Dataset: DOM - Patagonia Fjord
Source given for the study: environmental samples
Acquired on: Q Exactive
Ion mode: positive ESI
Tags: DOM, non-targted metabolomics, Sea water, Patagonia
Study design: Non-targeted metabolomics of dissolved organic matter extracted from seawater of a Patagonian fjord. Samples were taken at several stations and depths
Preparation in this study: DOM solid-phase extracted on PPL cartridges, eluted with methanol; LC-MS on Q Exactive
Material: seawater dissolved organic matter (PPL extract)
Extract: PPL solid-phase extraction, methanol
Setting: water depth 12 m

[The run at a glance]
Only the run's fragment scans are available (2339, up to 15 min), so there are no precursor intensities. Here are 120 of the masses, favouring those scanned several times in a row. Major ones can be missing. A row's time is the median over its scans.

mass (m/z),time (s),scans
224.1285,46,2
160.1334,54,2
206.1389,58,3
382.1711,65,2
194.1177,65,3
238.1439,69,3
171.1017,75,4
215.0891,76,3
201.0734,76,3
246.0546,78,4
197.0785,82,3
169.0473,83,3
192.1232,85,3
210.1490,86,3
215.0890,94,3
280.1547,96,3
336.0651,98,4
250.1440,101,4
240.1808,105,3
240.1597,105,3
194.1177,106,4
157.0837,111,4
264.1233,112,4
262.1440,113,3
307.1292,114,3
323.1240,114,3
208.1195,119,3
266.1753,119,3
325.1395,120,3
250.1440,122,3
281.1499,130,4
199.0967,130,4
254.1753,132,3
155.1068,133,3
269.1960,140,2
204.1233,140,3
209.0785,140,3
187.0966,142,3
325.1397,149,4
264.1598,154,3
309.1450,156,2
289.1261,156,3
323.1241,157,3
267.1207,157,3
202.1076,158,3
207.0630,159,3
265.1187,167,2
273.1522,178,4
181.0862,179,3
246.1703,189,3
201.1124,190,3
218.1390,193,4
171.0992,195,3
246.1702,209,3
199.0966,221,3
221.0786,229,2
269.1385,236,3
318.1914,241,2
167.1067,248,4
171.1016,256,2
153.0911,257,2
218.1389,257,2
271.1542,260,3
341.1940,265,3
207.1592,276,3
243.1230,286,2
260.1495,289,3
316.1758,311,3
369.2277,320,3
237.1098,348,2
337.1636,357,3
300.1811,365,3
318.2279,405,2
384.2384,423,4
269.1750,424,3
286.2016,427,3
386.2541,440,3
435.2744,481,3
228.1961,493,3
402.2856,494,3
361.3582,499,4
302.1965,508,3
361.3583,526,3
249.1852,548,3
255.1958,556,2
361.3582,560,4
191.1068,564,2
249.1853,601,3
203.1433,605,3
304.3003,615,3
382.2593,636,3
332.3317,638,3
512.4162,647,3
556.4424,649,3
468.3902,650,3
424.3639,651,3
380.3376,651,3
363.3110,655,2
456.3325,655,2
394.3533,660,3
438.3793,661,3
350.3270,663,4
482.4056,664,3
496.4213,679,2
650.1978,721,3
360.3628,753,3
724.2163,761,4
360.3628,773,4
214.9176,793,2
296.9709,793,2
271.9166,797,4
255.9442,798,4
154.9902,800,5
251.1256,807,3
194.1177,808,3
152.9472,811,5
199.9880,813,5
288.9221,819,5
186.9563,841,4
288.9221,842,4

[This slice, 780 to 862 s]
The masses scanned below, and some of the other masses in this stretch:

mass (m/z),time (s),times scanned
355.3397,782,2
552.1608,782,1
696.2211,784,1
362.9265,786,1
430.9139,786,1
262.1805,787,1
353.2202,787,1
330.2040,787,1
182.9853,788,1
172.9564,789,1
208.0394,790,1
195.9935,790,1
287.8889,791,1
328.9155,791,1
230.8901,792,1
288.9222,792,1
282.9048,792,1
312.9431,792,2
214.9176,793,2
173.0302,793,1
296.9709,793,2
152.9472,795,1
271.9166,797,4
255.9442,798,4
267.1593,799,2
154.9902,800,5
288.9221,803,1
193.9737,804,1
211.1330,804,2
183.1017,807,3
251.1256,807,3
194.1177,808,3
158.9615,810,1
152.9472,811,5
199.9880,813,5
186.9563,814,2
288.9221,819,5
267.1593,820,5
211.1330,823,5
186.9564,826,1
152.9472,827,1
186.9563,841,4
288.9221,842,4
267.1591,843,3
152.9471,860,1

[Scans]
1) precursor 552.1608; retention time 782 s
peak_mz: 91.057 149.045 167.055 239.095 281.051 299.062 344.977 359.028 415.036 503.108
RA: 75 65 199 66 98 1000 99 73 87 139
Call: Likely siloxane background ion.

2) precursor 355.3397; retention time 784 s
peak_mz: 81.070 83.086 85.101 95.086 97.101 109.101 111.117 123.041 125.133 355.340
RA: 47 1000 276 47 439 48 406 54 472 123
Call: C23H47S+; most likely C23H46S as [M+H]+. No structure assigned.
Annotated peaks: 81.070 C6H9+ | 83.086 C6H11+ | 85.101 C6H13+ | 95.086 C7H11+ | 97.101 C7H13+ | 109.101 C8H13+ | 111.117 C8H15+ | 125.133 C9H17+ | 355.340 C23H47S+ (precursor)

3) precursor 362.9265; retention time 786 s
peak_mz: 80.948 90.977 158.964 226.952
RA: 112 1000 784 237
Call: Likely salt cluster ion.

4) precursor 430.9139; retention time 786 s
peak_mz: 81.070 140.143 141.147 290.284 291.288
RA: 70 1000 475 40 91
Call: Likely salt cluster ion. This scan alone may not settle the call.

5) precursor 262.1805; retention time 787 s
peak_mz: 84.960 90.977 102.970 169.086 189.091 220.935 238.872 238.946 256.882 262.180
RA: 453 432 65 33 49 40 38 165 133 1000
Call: Best ion formula, uncertain: C16H24NO2+. The call may need more than this one scan. Much of the strong signal is not assigned to this ion.

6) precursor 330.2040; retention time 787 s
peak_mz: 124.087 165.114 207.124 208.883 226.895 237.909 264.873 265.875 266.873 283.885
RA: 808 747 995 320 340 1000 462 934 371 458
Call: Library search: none. Formula: undetermined. By mass alone: 165.114 C8H13N4+, 124.087 C6H10N3+.

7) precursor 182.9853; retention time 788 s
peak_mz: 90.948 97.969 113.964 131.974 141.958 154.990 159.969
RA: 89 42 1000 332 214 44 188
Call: Likely inorganic or metal-containing ion.

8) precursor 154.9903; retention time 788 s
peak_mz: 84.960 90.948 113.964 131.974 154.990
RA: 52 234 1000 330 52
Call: Likely inorganic or metal-containing ion.

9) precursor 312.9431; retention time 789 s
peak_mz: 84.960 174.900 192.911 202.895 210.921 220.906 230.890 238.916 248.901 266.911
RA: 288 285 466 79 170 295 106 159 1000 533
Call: Likely inorganic or metal-containing ion.

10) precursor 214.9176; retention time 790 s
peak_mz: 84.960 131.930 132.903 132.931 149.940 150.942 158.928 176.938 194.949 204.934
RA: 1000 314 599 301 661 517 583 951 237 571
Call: Likely inorganic or metal-containing ion.

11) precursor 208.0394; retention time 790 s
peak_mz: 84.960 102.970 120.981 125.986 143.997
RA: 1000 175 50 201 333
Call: Probably not a sample metabolite as such: calcium adduct ion, CaC7H10N3O2+.

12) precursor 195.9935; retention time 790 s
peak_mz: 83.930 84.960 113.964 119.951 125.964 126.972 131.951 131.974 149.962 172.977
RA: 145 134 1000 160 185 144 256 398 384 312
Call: Likely inorganic or metal-containing ion.

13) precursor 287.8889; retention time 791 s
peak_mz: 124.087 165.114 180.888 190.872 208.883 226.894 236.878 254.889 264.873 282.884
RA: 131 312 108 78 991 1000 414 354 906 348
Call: Likely inorganic or metal-containing ion.

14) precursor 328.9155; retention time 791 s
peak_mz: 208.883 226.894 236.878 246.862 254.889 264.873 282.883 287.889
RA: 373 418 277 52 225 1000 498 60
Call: Likely inorganic or metal-containing ion.

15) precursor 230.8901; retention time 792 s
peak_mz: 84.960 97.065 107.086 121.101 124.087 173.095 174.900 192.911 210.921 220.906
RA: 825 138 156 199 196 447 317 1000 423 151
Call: Likely inorganic or metal-containing ion. This scan alone may not settle the call.

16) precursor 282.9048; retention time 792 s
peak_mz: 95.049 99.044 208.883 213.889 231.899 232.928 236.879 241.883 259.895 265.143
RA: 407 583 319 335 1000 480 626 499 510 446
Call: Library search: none. Formula: undetermined.

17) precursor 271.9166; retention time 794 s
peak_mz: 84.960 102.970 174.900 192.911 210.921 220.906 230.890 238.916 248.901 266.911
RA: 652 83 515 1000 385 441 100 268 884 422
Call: Likely inorganic or metal-containing ion.

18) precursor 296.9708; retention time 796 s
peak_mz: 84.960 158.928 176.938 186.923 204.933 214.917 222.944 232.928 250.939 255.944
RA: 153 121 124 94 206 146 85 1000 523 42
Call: Likely inorganic or metal-containing ion.

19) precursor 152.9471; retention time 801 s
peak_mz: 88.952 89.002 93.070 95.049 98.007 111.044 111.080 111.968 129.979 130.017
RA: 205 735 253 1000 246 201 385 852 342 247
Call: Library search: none. Formula: undetermined.

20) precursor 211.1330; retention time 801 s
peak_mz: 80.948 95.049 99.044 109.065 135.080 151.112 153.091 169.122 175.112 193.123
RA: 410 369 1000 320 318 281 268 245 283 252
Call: Composition C12H19O3+; not identified further.
Annotated peaks: 95.049 C6H7O+ | 99.044 C5H7O2+ | 109.065 C7H9O+ | 151.112 C10H15O+ (loss of C2H4O2) | 153.091 C9H13O2+ (loss of C3H6O) | 169.122 C10H17O2+ (loss of C2H2O) | 175.112 C12H15O+ (loss of 2 H2O) | 193.123 C12H17O2+ (loss of H2O)

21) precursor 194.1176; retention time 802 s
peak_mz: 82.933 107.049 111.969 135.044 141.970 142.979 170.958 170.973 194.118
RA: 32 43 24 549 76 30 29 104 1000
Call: Composition C11H16NO2+; not identified further.
Annotated peaks: 107.049 C7H7O+ (loss of C4H9NO) | 135.044 C8H7O2+ (loss of C3H9N) | 194.118 C11H16NO2+ (precursor)
Candidates for C11H16NO2 [M]+, with the chance of each: (4-carboxyphenyl)methyl-trimethylazanium, C[N+](C)(C)Cc1ccc(C(=O)O)cc1: 0.49 | something else: 0.51

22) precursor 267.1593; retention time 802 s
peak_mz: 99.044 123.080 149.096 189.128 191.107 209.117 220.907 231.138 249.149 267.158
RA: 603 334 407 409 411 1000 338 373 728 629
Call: Composition C15H23O4+; not identified further.
Annotated peaks: 99.044 C5H7O2+ | 189.128 C13H17O+ (loss of C2H6O3) | 191.107 C12H15O2+ (loss of C3H8O2) | 209.117 C12H17O3+ (loss of C3H6O) | 231.138 C15H19O2+ (loss of 2 H2O) | 249.149 C15H21O3+ (loss of H2O) | 267.158 C15H23O4+ (precursor)

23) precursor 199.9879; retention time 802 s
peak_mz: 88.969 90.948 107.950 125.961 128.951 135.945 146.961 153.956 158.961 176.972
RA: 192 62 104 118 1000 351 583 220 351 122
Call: Likely inorganic or metal-containing ion.

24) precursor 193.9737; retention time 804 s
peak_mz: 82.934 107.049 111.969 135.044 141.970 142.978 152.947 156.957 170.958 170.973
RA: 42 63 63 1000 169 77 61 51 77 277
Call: Likely inorganic or metal-containing ion.

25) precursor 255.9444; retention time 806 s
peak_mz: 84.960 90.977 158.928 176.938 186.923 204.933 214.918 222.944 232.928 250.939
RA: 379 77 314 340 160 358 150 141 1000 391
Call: Likely inorganic or metal-containing ion.

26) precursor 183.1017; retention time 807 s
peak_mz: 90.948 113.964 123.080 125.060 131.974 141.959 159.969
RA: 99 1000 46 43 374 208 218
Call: Likely inorganic or metal-containing ion.

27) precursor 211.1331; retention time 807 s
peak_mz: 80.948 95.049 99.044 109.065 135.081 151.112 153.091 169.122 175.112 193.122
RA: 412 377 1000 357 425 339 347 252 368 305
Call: Composition C12H19O3+; not identified further.
Annotated peaks: 95.049 C6H7O+ | 99.044 C5H7O2+ | 109.065 C7H9O+ | 151.112 C10H15O+ (loss of C2H4O2) | 153.091 C9H13O2+ (loss of C3H6O) | 169.122 C10H17O2+ (loss of C2H2O) | 175.112 C12H15O+ (loss of 2 H2O) | 193.122 C12H17O2+ (loss of H2O)

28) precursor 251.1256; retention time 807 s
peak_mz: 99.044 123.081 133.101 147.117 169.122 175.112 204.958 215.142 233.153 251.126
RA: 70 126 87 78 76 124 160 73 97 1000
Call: C12H20NaO4+; most likely C12H20O4 as [M+Na]+. No structure assigned.
Annotated peaks: 99.044 C5H7O2+ | 147.117 C11H15+ | 169.122 C10H17O2+ (loss of C2H3NaO2) | 175.112 C12H15O+ | 251.126 C12H20NaO4+ (precursor)

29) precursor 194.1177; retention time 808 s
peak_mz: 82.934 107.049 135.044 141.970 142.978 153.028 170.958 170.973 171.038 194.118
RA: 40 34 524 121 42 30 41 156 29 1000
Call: Composition C11H16NO2+; not identified further. This scan alone may not settle the call.
Annotated peaks: 107.049 C7H7O+ (loss of C4H9NO) | 135.044 C8H7O2+ (loss of C3H9N) | 194.118 C11H16NO2+ (precursor)
Candidates for C11H16NO2 [M]+, with the chance of each: (4-carboxyphenyl)methyl-trimethylazanium, C[N+](C)(C)Cc1ccc(C(=O)O)cc1: 0.39 | something else: 0.61

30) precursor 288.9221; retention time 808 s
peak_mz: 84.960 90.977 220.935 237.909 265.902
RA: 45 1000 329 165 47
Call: Likely inorganic or metal-containing ion.

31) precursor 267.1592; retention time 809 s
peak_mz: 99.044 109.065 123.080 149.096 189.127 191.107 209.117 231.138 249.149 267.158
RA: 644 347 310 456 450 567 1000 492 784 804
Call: Composition C15H23O4+; not identified further.
Annotated peaks: 99.044 C5H7O2+ | 109.065 C7H9O+ | 189.127 C13H17O+ (loss of C2H6O3) | 191.107 C12H15O2+ (loss of C3H8O2) | 209.117 C12H17O3+ (loss of C3H6O) | 231.138 C15H19O2+ (loss of 2 H2O) | 249.149 C15H21O3+ (loss of H2O) | 267.158 C15H23O4+ (precursor)

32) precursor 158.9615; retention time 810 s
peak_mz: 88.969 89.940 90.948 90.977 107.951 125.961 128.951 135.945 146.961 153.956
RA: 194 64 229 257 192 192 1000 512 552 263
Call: Likely salt cluster ion.

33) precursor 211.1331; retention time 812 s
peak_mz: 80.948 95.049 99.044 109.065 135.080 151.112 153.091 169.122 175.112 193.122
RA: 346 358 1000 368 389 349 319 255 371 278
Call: Composition C12H19O3+; not identified further.
Annotated peaks: 95.049 C6H7O+ | 99.044 C5H7O2+ | 109.065 C7H9O+ | 151.112 C10H15O+ (loss of C2H4O2) | 153.091 C9H13O2+ (loss of C3H6O) | 169.122 C10H17O2+ (loss of C2H2O) | 175.112 C12H15O+ (loss of 2 H2O) | 193.122 C12H17O2+ (loss of H2O)

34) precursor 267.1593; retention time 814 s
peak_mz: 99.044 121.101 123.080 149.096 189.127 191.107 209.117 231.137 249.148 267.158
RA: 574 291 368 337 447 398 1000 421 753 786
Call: Composition C15H23O4+; not identified further.
Annotated peaks: 99.044 C5H7O2+ | 189.127 C13H17O+ (loss of C2H6O3) | 191.107 C12H15O2+ (loss of C3H8O2) | 209.117 C12H17O3+ (loss of C3H6O) | 231.137 C15H19O2+ (loss of 2 H2O) | 249.148 C15H21O3+ (loss of H2O) | 267.158 C15H23O4+ (precursor)

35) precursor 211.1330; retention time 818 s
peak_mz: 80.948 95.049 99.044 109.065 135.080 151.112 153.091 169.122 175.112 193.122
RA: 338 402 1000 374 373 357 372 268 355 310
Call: Composition C12H19O3+; not identified further.
Annotated peaks: 95.049 C6H7O+ | 99.044 C5H7O2+ | 109.065 C7H9O+ | 151.112 C10H15O+ (loss of C2H4O2) | 153.091 C9H13O2+ (loss of C3H6O) | 169.122 C10H17O2+ (loss of C2H2O) | 175.112 C12H15O+ (loss of 2 H2O) | 193.122 C12H17O2+ (loss of H2O)

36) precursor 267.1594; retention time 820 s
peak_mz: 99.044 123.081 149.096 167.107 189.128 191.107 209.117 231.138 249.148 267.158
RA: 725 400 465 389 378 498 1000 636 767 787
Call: Composition C15H23O4+; not identified further.
Annotated peaks: 99.044 C5H7O2+ | 167.107 C10H15O2+ | 189.128 C13H17O+ (loss of C2H6O3) | 191.107 C12H15O2+ (loss of C3H8O2) | 209.117 C12H17O3+ (loss of C3H6O) | 231.138 C15H19O2+ (loss of 2 H2O) | 249.148 C15H21O3+ (loss of H2O) | 267.158 C15H23O4+ (precursor)

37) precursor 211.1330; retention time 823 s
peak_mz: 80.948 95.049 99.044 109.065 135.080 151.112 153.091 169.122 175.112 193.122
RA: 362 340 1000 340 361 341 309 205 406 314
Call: C12H19O3+; most likely C12H18O3 as [M+H]+. No structure assigned.
Annotated peaks: 95.049 C6H7O+ | 99.044 C5H7O2+ | 109.065 C7H9O+ | 151.112 C10H15O+ (loss of C2H4O2) | 153.091 C9H13O2+ (loss of C3H6O) | 169.122 C10H17O2+ (loss of C2H2O) | 175.112 C12H15O+ (loss of 2 H2O) | 193.122 C12H17O2+ (loss of H2O)

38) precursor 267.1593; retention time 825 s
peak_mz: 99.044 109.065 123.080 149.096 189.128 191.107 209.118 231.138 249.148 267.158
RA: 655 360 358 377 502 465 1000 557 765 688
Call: Composition C15H23O4+; not identified further.
Annotated peaks: 99.044 C5H7O2+ | 109.065 C7H9O+ | 189.128 C13H17O+ (loss of C2H6O3) | 191.107 C12H15O2+ (loss of C3H8O2) | 209.118 C12H17O3+ (loss of C3H6O) | 231.138 C15H19O2+ (loss of 2 H2O) | 249.148 C15H21O3+ (loss of H2O) | 267.158 C15H23O4+ (precursor)

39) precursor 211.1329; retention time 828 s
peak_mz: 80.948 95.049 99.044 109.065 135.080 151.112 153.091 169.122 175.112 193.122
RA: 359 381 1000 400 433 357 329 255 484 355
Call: Composition C12H19O3+; not identified further.
Annotated peaks: 95.049 C6H7O+ | 99.044 C5H7O2+ | 109.065 C7H9O+ | 151.112 C10H15O+ (loss of C2H4O2) | 153.091 C9H13O2+ (loss of C3H6O) | 169.122 C10H17O2+ (loss of C2H2O) | 175.112 C12H15O+ (loss of 2 H2O) | 193.122 C12H17O2+ (loss of H2O)

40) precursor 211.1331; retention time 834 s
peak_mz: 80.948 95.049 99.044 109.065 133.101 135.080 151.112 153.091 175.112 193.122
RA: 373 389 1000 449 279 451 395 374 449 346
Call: Composition C12H19O3+; not identified further.
Annotated peaks: 95.049 C6H7O+ | 99.044 C5H7O2+ | 109.065 C7H9O+ | 151.112 C10H15O+ (loss of C2H4O2) | 153.091 C9H13O2+ (loss of C3H6O) | 175.112 C12H15O+ (loss of 2 H2O) | 193.122 C12H17O2+ (loss of H2O)

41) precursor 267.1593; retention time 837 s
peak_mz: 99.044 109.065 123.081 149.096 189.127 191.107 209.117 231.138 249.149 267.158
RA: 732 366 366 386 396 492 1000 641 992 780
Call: Composition C15H23O4+; not identified further.
Annotated peaks: 99.044 C5H7O2+ | 109.065 C7H9O+ | 189.127 C13H17O+ (loss of C2H6O3) | 191.107 C12H15O2+ (loss of C3H8O2) | 209.117 C12H17O3+ (loss of C3H6O) | 231.138 C15H19O2+ (loss of 2 H2O) | 249.149 C15H21O3+ (loss of H2O) | 267.158 C15H23O4+ (precursor)

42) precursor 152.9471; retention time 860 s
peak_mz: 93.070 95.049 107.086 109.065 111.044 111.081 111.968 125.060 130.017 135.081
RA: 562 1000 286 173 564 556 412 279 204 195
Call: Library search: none. Formula: undetermined.

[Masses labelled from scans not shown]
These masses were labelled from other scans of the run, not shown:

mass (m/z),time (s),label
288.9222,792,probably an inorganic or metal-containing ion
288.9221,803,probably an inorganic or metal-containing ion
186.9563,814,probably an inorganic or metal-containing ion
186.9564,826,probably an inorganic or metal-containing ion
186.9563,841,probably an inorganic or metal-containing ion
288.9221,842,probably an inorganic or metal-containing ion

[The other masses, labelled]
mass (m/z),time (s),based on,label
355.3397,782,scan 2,probably C23H46S [M+H]+
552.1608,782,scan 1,probably a siloxane background ion
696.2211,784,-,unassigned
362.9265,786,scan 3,probably a salt cluster ion
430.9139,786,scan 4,probably a salt cluster ion
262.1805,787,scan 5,tentatively C16H24NO2+ (the spectrum may be mixed)
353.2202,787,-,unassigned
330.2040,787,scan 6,unassigned
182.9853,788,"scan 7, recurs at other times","probably an inorganic or metal-containing ion (perhaps background, or a peak's tail)"
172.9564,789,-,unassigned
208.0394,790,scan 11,probably a calcium adduct ion
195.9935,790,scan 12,probably an inorganic or metal-containing ion
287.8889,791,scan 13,probably an inorganic or metal-containing ion
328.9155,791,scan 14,probably an inorganic or metal-containing ion
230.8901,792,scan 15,probably an inorganic or metal-containing ion
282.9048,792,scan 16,unassigned
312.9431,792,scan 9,probably an inorganic or metal-containing ion
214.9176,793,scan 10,probably an inorganic or metal-containing ion
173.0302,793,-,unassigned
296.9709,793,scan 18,probably an inorganic or metal-containing ion
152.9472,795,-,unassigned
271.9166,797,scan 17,probably an inorganic or metal-containing ion
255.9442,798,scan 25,probably an inorganic or metal-containing ion
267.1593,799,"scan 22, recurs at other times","C15H23O4+ (perhaps background, or a peak's tail)"
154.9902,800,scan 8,probably an inorganic or metal-containing ion
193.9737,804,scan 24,probably an inorganic or metal-containing ion
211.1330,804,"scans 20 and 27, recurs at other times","C12H19O3+ (perhaps background, or a peak's tail)"
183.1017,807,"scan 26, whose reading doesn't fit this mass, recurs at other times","unassigned (perhaps background, or a peak's tail)"
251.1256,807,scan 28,probably C12H20O4 [M+Na]+
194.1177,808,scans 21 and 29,C11H16NO2+
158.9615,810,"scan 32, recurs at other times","probably a salt cluster ion (perhaps background, or a peak's tail)"
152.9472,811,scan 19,unassigned
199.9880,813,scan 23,probably an inorganic or metal-containing ion
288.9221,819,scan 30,probably an inorganic or metal-containing ion
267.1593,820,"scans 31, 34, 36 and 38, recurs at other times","C15H23O4+ (perhaps background, or a peak's tail)"
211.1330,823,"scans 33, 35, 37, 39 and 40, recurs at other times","probably C12H18O3 [M+H]+ (perhaps background, or a peak's tail)"
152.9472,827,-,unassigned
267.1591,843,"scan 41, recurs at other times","C15H23O4+ (perhaps background, or a peak's tail)"
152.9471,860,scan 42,unassigned